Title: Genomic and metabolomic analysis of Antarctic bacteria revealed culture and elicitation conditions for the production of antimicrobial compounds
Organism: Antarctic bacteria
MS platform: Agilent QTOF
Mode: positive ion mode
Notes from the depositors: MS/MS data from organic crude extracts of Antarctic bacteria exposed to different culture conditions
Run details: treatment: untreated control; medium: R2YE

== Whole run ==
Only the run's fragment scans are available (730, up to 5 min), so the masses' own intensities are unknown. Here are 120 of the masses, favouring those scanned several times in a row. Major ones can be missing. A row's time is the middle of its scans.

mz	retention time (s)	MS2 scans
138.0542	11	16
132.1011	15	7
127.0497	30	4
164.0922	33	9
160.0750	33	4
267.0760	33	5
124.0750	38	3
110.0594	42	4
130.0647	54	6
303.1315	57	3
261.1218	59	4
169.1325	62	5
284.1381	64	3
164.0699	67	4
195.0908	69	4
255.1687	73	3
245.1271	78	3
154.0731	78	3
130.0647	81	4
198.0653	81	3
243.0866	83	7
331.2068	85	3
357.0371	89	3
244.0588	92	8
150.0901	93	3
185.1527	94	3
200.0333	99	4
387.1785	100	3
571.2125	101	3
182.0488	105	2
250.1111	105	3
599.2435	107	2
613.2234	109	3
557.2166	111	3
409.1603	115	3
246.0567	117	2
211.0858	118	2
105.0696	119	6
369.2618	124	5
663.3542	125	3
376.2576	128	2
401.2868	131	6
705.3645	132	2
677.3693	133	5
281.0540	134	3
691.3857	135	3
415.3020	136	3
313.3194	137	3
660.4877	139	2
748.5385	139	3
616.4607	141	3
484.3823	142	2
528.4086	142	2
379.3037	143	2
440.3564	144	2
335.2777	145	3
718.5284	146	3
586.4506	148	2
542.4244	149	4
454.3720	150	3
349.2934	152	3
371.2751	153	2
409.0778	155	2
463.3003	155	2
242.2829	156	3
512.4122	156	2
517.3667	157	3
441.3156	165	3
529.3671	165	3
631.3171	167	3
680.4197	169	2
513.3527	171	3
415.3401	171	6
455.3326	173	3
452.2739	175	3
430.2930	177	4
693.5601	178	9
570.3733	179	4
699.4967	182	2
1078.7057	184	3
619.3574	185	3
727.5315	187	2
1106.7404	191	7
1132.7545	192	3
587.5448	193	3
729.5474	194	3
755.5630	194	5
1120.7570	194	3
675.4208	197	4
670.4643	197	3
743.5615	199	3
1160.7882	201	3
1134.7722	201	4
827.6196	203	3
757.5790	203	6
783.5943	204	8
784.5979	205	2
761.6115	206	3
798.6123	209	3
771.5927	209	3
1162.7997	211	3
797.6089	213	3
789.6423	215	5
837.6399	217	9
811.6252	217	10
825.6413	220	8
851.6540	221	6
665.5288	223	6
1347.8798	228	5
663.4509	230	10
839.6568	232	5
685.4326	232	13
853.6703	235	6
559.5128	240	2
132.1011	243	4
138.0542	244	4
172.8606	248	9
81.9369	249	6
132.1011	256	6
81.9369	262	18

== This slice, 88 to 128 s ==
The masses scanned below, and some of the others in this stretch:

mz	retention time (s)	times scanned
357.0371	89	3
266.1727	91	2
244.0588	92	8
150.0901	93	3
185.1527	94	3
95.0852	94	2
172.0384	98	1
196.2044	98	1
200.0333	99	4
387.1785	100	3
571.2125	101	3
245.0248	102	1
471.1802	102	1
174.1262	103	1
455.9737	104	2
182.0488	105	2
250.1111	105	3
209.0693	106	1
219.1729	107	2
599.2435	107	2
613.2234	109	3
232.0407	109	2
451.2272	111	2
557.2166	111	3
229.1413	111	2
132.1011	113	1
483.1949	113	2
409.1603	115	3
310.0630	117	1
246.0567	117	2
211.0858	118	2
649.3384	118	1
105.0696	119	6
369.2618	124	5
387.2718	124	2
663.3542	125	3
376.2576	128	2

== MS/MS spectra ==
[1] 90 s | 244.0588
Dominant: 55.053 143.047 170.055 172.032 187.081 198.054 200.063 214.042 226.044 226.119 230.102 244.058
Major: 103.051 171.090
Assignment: Best ion formula, uncertain: C13H10NO4+. Some main peaks are unassigned, so the spectrum may be mixed.

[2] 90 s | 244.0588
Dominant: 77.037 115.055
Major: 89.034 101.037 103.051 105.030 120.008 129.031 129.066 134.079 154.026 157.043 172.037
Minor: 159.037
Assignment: Best ion formula, uncertain: C13H10NO4+.
Peak formulas, by exact mass:
  172.037: C10H6NO2+ loss of C3H4O2
  115.055: C9H7+
  101.037: C8H5+
  77.037: C6H5+
Structure candidates for C13H9NO4 [M+H]+, most likely first:
  0.14 4-Nitrophenyl benzoate, O=C(Oc1ccc([N+](=O)[O-])cc1)c1ccccc1
  0.86 other

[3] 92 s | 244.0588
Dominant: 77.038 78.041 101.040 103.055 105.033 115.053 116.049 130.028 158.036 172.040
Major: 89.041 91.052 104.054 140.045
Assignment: Best ion formula, uncertain: C13H10NO4+.
Peak formulas, by exact mass:
  172.040: C10H6NO2+ loss of C3H4O2
  116.049: C8H6N+
  115.053: C9H7+
  105.033: C7H5O+
  103.055: C8H7+
  101.040: C8H5+
  77.038: C6H5+

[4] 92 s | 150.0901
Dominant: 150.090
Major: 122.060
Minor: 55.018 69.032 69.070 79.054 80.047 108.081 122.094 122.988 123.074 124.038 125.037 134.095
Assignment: Ion C9H12NO+, likely [M+H]+ of C9H11NO; structure open.
Peak formulas, by exact mass:
  150.090: C9H12NO+ (precursor)
  122.060: C7H8NO+ loss of C2H4
  108.081: C7H10N+ loss of C2H2O
  79.054: C6H7+ loss of C3H5NO
  69.070: C5H9+ loss of C4H3NO
  69.032: C4H5O+ loss of C5H7N
  55.018: C3H3O+ loss of C6H9N
Structure candidates for C9H11NO [M+H]+, most likely first:
  0.07 3,4-Dihydro-5-(5-methyl-2-furanyl)-2H-pyrrole, Cc1ccc(C2=NCCC2)o1
  0.04 2-methyl-4-methylidene-6,7-dihydro-5H-furo[2,3-b]pyridine, C=C1CCNc2oc(C)cc21
  0.04 2-ethenyl-4,5,6,7-tetrahydro-1,3-benzoxazole, C=Cc1nc2c(o1)CCCC2
  0.85 other

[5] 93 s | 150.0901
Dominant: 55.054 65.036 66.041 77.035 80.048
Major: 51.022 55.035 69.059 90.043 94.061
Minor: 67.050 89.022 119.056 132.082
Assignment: Ion C9H12NO+, likely [M+H]+ of C9H11NO; structure open. Some main peaks are unassigned, so the spectrum may be mixed.

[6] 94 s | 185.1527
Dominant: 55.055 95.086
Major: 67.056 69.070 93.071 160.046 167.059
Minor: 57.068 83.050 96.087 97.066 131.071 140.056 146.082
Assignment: Ion C11H21O2+, likely [M+H]+ of C11H20O2; structure open.
Peak formulas, by exact mass:
  97.066: C6H9O+ loss of C5H12O
  95.086: C7H11+ loss of C4H10O2
  93.071: C7H9+
  83.050: C5H7O+
  69.070: C5H9+
  55.055: C4H7+
Structure candidates for C11H20O2 [M+H]+, most likely first:
  0.19 2-Methyl-7-propyl-1,6-dioxaspiro[4.4]nonane, CCCC1CCC2(CCC(C)O2)O1
  0.06 delta-Undecalactone, CCCCCCC1CCCC(=O)O1
  0.06 9-Methyldecano-4-lactone, CC(C)CCCCC1CCC(=O)O1
  0.69 other

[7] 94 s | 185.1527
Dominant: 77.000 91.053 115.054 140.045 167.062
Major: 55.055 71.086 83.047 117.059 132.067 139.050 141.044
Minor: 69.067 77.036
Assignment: Best ion formula, uncertain: C11H21O2+. Some main peaks are unassigned, so the spectrum may be mixed.

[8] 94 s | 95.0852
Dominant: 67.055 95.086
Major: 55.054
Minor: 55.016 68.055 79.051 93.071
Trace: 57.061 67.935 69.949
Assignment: Best ion formula, uncertain: C7H11+.
Peak formulas, by exact mass:
  95.086: C7H11+ (precursor)
  67.055: C5H7+ loss of C2H4
  55.054: C4H7+ loss of C3H4

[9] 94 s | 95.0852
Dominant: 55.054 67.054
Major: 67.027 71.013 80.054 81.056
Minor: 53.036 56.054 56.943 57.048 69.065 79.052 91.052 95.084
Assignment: Best ion formula, uncertain: C7H11+.
Peak formulas, by exact mass:
  95.084: C7H11+ (precursor)
  79.052: C6H7+ loss of CH4
  67.054: C5H7+ loss of C2H4
  55.054: C4H7+ loss of C3H4

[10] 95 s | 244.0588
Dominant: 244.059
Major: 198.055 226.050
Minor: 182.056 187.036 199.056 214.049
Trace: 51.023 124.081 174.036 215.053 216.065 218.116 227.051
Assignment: Ion C13H10NO4+, likely [M+H]+ of C13H9NO4; structure open.
Peak formulas, by exact mass:
  244.059: C13H10NO4+ (precursor)
  226.050: C13H8NO3+ loss of H2O
  216.065: C12H10NO3+ loss of CO
  214.049: C12H8NO3+ loss of CH2O
  198.055: C12H8NO2+ loss of CH2O2
  51.023: C4H3+

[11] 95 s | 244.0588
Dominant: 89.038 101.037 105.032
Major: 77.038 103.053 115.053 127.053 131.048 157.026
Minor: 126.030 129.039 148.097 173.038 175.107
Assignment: Best ion formula, uncertain: C13H10NO4+.
Peak formulas, by exact mass:
  131.048: C9H7O+
  127.053: C10H7+
  115.053: C9H7+
  105.032: C7H5O+
  103.053: C8H7+
  101.037: C8H5+
  89.038: C7H5+
  77.038: C6H5+
Structure candidates for C13H9NO4 [M+H]+, most likely first:
  0.15 4-Nitrophenyl benzoate, O=C(Oc1ccc([N+](=O)[O-])cc1)c1ccccc1
  0.85 other

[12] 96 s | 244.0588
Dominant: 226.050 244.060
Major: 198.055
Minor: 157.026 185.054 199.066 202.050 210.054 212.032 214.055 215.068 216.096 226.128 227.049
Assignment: Best ion formula, uncertain: C13H10NO4+.
Peak formulas, by exact mass:
  244.060: C13H10NO4+ (precursor)
  226.050: C13H8NO3+ loss of H2O
  202.050: C11H8NO3+ loss of C2H2O
  198.055: C12H8NO2+ loss of CH2O2

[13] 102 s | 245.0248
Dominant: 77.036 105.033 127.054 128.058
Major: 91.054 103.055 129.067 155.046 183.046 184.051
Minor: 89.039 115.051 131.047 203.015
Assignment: Precursor loses C2H2O to 203.015. By mass alone: 127.054 C10H7+, 89.039 C7H5+. No formula scored well. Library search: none.

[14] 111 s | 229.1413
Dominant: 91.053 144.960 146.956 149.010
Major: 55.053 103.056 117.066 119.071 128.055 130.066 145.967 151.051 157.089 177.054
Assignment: By mass alone: 55.053 C4H7+. No formula scored well. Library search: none.

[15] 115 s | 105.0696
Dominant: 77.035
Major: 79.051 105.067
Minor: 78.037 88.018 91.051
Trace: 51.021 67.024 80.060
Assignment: Composition C8H9+; not identified further. A better scan would help confirm this. Some main peaks are unassigned, so the spectrum may be mixed.

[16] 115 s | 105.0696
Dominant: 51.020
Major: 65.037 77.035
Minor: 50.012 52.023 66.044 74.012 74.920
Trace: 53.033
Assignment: Best ion formula, uncertain: C8H9+. Some main peaks are unassigned, so the spectrum may be mixed.

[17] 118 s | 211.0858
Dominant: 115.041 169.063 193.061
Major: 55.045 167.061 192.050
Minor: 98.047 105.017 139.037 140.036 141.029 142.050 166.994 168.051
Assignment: Ion C13H11N2O+, likely [M+H]+ of C13H10N2O; structure open. A better scan would help confirm this.
Peak formulas, by exact mass:
  169.063: C12H9O+ loss of CH2N2
  167.061: C11H7N2+ loss of C2H4O

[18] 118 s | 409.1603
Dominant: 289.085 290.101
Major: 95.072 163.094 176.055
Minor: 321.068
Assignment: Best ion formula, uncertain: C22H26NaO6+. A better scan would help confirm this.

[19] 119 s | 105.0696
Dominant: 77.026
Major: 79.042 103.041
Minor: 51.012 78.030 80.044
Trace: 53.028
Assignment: Best ion formula, uncertain: C8H9+. A better scan would help confirm this. Some main peaks are unassigned, so the spectrum may be mixed.

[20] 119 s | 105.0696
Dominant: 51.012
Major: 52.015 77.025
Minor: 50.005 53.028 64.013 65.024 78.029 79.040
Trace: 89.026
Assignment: Best ion formula, uncertain: C8H9+. Some main peaks are unassigned, so the spectrum may be mixed.

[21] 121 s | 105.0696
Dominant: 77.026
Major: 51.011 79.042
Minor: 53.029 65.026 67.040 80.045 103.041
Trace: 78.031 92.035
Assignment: Best ion formula, uncertain: C8H9+. A better scan would help confirm this. Some main peaks are unassigned, so the spectrum may be mixed.

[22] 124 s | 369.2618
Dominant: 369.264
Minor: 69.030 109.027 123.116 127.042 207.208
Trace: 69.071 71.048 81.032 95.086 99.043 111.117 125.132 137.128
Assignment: Best ion formula, uncertain: C21H37O5+.
Peak formulas, by exact mass:
  369.264: C21H37O5+ (precursor)
  125.132: C9H17+
  123.116: C9H15+
  111.117: C8H15+
  109.027: C6H5O2+
  99.043: C5H7O2+
  95.086: C7H11+
  81.032: C5H5O+
  71.048: C4H7O+

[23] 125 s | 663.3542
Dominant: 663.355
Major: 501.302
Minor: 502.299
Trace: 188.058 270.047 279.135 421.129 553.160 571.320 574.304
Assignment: Best ion formula, uncertain: C31H52N4NaO10+. This ion alone may not settle the call.
Peak formulas, by exact mass:
  663.355: C31H52N4NaO10+ (precursor)
  421.129: C16H22N4NaO8+

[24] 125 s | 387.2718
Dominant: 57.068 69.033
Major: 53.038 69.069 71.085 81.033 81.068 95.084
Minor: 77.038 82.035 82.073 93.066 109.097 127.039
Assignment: Best ion formula, uncertain: C21H39O6+. This ion alone may not settle the call.
Peak formulas, by exact mass:
  127.039: C6H7O3+
  95.084: C7H11+
  81.068: C6H9+
  81.033: C5H5O+
  77.038: C6H5+
  71.085: C5H11+
  69.069: C5H9+
  69.033: C4H5O+
  57.068: C4H9+
  53.038: C4H5+

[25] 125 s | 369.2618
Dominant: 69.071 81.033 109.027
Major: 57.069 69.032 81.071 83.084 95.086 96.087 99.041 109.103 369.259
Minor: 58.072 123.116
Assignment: Composition C21H37O5+; not identified further. A better scan would help confirm this.
Peak formulas, by exact mass:
  369.259: C21H37O5+ (precursor)
  123.116: C9H15+
  109.027: C6H5O2+
  95.086: C7H11+
  81.071: C6H9+
  81.033: C5H5O+
  69.071: C5H9+
  69.032: C4H5O+
  57.069: C4H9+

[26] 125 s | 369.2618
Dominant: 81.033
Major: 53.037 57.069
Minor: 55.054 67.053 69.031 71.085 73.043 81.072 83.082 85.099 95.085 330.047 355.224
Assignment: By mass alone: 71.085 C5H11+, 57.069 C4H9+, 55.054 C4H7+. Tentative formulas, best first: C21H37O5+, score 0.41. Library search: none.

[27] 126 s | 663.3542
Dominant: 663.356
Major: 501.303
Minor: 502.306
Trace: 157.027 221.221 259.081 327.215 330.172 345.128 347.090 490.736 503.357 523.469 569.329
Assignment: Best ion formula, uncertain: C31H52N4NaO10+. This ion alone may not settle the call.
Peak formulas, by exact mass:
  663.356: C31H52N4NaO10+ (precursor)
  501.303: C25H42N4NaO5+

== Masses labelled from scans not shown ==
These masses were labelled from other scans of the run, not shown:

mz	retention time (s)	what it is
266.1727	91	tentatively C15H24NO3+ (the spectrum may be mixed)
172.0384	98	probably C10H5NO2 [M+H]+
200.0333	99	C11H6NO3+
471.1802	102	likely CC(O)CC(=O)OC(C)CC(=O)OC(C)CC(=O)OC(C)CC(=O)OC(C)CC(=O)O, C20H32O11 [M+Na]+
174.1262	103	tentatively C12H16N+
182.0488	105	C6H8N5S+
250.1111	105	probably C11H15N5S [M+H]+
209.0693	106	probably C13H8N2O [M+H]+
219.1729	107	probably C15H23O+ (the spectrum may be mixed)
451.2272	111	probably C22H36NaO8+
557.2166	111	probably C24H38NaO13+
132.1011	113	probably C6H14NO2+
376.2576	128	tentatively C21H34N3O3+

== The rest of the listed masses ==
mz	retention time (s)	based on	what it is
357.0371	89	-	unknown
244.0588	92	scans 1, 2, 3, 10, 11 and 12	probably C13H9NO4 [M+H]+
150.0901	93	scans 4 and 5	probably C9H11NO [M+H]+
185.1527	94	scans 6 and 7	probably C11H20O2 [M+H]+
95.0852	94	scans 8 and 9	tentatively C7H11+
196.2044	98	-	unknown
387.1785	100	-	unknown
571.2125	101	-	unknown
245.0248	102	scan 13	unknown
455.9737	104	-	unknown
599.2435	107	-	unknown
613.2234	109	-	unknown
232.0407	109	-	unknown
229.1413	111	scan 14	unknown
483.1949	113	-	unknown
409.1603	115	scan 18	tentatively C22H26NaO6+
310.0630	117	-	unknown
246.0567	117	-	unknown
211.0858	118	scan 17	probably C13H10N2O [M+H]+
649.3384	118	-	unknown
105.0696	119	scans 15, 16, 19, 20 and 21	probably C8H9+ (the spectrum may be mixed)
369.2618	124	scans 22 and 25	tentatively C21H37O5+
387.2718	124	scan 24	tentatively C21H39O6+
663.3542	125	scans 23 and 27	tentatively C31H52N4NaO10+